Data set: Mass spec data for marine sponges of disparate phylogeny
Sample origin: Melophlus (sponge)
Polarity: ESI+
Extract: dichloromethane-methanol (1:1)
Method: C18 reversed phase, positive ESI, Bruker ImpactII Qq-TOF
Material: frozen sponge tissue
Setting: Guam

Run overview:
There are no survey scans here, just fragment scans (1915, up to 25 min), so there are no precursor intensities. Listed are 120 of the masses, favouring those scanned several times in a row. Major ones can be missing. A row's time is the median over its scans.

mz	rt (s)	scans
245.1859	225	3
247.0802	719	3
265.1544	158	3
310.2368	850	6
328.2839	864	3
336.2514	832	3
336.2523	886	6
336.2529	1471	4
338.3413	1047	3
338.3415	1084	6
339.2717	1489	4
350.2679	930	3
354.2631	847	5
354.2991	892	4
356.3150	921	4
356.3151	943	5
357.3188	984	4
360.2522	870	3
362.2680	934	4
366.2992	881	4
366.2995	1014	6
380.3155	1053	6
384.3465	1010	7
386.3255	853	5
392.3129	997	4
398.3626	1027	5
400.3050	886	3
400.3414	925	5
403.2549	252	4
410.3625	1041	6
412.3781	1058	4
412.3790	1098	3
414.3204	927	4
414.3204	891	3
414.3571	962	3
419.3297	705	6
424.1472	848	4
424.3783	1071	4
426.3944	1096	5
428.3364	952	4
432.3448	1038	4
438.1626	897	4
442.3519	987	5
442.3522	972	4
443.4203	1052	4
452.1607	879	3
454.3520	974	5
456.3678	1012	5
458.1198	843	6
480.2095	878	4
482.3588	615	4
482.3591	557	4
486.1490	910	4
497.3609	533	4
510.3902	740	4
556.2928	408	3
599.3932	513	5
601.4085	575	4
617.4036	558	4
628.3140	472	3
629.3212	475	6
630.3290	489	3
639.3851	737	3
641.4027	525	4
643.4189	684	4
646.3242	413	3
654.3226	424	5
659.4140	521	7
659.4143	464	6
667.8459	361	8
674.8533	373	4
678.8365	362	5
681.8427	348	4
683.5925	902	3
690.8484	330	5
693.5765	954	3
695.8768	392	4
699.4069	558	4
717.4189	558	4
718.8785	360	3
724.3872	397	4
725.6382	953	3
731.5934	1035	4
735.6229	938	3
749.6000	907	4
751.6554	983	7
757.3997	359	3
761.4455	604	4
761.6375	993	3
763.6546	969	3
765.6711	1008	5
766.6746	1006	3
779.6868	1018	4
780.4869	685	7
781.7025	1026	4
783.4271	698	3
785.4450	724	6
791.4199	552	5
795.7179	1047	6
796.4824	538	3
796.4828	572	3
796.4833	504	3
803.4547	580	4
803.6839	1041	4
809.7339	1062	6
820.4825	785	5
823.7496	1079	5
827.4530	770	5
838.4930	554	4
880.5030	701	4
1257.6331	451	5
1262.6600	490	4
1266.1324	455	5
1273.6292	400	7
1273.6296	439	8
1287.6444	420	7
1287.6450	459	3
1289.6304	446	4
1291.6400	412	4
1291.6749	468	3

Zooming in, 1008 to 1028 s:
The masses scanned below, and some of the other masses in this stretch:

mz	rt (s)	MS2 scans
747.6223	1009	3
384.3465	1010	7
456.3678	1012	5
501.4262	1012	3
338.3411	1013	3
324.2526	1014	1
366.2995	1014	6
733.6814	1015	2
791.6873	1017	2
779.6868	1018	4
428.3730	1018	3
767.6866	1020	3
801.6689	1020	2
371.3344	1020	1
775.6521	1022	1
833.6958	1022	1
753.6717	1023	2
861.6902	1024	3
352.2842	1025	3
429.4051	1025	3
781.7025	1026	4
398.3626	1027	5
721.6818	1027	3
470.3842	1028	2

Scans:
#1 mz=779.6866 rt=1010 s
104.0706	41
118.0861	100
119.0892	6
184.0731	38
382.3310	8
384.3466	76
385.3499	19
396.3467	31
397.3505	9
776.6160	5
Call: Small ions: 118.0861 C5H12NO2+, 104.0706 C4H10NO2+. No confident formula. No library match.

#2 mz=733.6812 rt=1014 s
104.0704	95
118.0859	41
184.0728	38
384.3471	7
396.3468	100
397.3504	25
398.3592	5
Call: Small ions: 118.0859 C5H12NO2+, 104.0704 C4H10NO2+. Formula candidates: C46H89N2O4+ 0.15. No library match.

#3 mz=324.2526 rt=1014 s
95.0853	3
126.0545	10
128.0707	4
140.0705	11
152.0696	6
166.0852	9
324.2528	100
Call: Ion C19H34NO3+, likely [M+H]+ of C19H33NO3; structure open. Likely class: Pyrrolidines.
Annotated peaks: 95.0853 = C7H11+; 126.0545 = C6H8NO2+ (loss of C13H26O); 128.0707 = C6H10NO2+ (loss of C13H24O); 140.0705 = C7H10NO2+ (loss of C12H24O); 152.0696 = C8H10NO2+ (loss of C11H24O); 166.0852 = C9H12NO2+ (loss of C10H22O); 324.2528 = C19H34NO3+ precursor
Possible structures for C19H33NO3 [M+H]+ (probability): Melophlin O, CCC(C)CCCCCCCCC(O)=C1C(=O)C(C)N(C)C1=O: 0.15; Melophlin N, CC(C)CCCCCCCCCC(O)=C1C(=O)C(C)N(C)C1=O: 0.12; Melophlin C, CCCCCCCC(C)CCCC(O)=C1C(=O)C(C)N(C)C1=O: 0.09; melophlin B, CCCCCCCCC(C)CCC(O)=C1C(=O)C(C)N(C)C1=O: 0.06; something else: 0.58

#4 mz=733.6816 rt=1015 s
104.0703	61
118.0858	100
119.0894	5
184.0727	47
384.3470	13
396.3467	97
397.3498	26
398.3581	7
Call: Small ions: 118.0858 C5H12NO2+, 104.0703 C4H10NO2+. Formula candidates: C46H89N2O4+ 0.15. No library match.

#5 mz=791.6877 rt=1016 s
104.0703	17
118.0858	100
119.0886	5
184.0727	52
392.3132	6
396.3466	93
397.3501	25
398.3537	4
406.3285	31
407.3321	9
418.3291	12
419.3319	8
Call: Possibly a dimer of the ion at 396.3466. Small ions: 118.0858 C5H12NO2+, 104.0703 C4H10NO2+. No confident formula. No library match.

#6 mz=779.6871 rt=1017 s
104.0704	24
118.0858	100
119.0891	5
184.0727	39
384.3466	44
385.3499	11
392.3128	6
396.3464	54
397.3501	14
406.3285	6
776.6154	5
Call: Small ions: 118.0858 C5H12NO2+, 104.0704 C4H10NO2+. No confident formula. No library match.

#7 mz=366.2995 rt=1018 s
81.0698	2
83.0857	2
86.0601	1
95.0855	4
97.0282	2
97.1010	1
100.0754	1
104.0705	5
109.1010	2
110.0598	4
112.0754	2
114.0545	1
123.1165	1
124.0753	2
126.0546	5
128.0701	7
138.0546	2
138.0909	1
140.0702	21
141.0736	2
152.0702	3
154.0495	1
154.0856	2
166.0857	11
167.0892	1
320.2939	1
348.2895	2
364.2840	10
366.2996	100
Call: [M+H]+ of C22H39NO3; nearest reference CCCCCCCCCCCCCCCC(=O)c1c(O)c(C)n(C)c1O, or a close isomer. Chain, branch and double-bond positions are not determined.
Annotated peaks: 81.0698 = C6H9+; 83.0857 = C6H11+; 86.0601 = C4H8NO+; 95.0855 = C7H11+; 97.0282 = C5H5O2+; 97.1010 = C7H13+; 109.1010 = C8H13+; 110.0598 = C6H8NO+; 112.0754 = C6H10NO+; 114.0545 = C5H8NO2+; 123.1165 = C9H15+; 124.0753 = C7H10NO+; 126.0546 = C6H8NO2+; 128.0701 = C6H10NO2+; 138.0546 = C7H8NO2+; 138.0909 = C8H12NO+; 140.0702 = C7H10NO2+; 152.0702 = C8H10NO2+; 154.0856 = C8H12NO2+; 166.0857 = C9H12NO2+; 320.2939 = C21H38NO+ (loss of CH2O2); 348.2895 = C22H38NO2+ (loss of H2O); 366.2996 = C22H40NO3+ precursor

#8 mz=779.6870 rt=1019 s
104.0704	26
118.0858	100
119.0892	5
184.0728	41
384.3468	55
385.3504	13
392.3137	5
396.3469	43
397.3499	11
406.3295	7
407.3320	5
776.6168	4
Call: Small ions: 118.0858 C5H12NO2+, 104.0704 C4H10NO2+. No confident formula. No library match.

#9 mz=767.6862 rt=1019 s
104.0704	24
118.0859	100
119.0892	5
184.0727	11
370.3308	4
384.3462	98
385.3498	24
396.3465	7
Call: Best ion formula, uncertain: C46H91N2O6+.
Annotated peaks: 104.0704 = C4H10NO2+; 118.0859 = C5H12NO2+; 370.3308 = C22H44NO3+; 384.3462 = C23H46NO3+; 396.3465 = C24H46NO3+

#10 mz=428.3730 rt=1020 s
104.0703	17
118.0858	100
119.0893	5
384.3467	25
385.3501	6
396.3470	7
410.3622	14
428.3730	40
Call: The ion is C25H50NO4+.
Annotated peaks: 104.0703 = C4H10NO2+; 118.0858 = C5H12NO2+; 384.3467 = C23H46NO3+ (loss of C2H4O); 396.3470 = C24H46NO3+ (loss of CH4O); 410.3622 = C25H48NO3+ (loss of H2O); 428.3730 = C25H50NO4+ precursor

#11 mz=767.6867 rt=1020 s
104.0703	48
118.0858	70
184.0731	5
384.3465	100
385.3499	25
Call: Best ion formula, uncertain: C46H91N2O6+.
Annotated peaks: 104.0703 = C4H10NO2+; 118.0858 = C5H12NO2+; 384.3465 = C23H46NO3+

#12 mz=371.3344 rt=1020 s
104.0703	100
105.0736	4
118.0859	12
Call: Ion C22H44NO3+, likely [M+H]+ of C22H43NO3; structure open. What was isolated is the M+1 isotope of that ion.

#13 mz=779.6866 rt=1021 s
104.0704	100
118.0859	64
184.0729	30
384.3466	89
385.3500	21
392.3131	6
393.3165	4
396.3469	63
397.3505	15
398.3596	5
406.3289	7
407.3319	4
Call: Small ions: 118.0859 C5H12NO2+, 104.0704 C4H10NO2+. No confident formula. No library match.

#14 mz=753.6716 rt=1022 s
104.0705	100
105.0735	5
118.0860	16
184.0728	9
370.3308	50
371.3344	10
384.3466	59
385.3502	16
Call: Small ions: 118.0860 C5H12NO2+, 104.0705 C4H10NO2+. No confident formula. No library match.

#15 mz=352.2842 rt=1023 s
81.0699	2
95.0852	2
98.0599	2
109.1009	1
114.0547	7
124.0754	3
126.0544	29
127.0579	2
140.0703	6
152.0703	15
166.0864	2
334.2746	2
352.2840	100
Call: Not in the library, but it fragments like a known compound (CCCCCCCCCCCCCC(=O)c1c(O)c(C)n(C)c1O) offset by +14.0157 = +CH2. That gives C21H37NO3 ([M+H]+). Suggests one more CH2 (methylated form or homolog).
Annotated peaks: 81.0699 = C6H9+; 95.0852 = C7H11+; 98.0599 = C5H8NO+; 109.1009 = C8H13+; 114.0547 = C5H8NO2+; 124.0754 = C7H10NO+; 126.0544 = C6H8NO2+; 140.0703 = C7H10NO2+; 152.0703 = C8H10NO2+; 166.0864 = C9H12NO2+ (loss of C12H26O); 334.2746 = C21H36NO2+ (loss of H2O); 352.2840 = C21H38NO3+ precursor

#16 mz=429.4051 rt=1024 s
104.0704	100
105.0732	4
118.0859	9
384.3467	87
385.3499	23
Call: Best ion formula, uncertain: C25H53N2O3+.
Annotated peaks: 104.0704 = C4H10NO2+; 118.0859 = C5H12NO2+; 384.3467 = C23H46NO3+ (loss of C2H7N)

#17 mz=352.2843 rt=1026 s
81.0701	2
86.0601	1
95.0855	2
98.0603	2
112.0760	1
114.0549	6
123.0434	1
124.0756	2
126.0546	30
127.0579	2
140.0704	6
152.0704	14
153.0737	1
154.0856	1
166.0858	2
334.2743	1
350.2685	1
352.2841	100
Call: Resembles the [M+H]+ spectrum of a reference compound (CCCCCCCCCCCCCC(=O)c1c(O)c(C)n(C)c1O, m/z 338.2690); the precursor differs by +CH2. Likely C21H37NO3, observed as [M+H]+. Likely change: one more CH2 (methylated form or homolog).
Annotated peaks: 81.0701 = C6H9+; 86.0601 = C4H8NO+; 95.0855 = C7H11+; 98.0603 = C5H8NO+; 112.0760 = C6H10NO+; 114.0549 = C5H8NO2+; 123.0434 = C7H7O2+; 124.0756 = C7H10NO+; 126.0546 = C6H8NO2+; 140.0704 = C7H10NO2+; 152.0704 = C8H10NO2+; 154.0856 = C8H12NO2+ (loss of C13H26O); 166.0858 = C9H12NO2+ (loss of C12H26O); 334.2743 = C21H36NO2+ (loss of H2O); 352.2841 = C21H38NO3+ precursor

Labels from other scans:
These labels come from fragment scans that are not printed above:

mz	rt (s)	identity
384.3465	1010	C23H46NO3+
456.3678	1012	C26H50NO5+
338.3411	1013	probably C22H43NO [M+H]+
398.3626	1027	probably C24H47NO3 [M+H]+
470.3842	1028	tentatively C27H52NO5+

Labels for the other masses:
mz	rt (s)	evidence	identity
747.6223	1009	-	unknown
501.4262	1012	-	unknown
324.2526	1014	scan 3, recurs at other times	probably C19H33NO3 [M+H]+ (perhaps background, or a peak's tail)
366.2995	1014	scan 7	tentatively CCCCCCCCCCCCCCCC(=O)c1c(O)c(C)n(C)c1O or an isomer, C22H39NO3 [M+H]+
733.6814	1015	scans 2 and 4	unknown
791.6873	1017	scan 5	unknown
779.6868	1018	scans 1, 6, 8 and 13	unknown
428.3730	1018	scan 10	C25H50NO4+
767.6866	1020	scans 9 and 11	tentatively C46H91N2O6+
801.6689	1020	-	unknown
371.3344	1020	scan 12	perhaps an isotope peak of C22H44NO3+
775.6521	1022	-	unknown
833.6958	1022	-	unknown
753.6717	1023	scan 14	unknown
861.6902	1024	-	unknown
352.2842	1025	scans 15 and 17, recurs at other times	probably C21H37NO3 [M+H]+ (perhaps background, or a peak's tail)
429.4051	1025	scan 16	tentatively C25H53N2O3+
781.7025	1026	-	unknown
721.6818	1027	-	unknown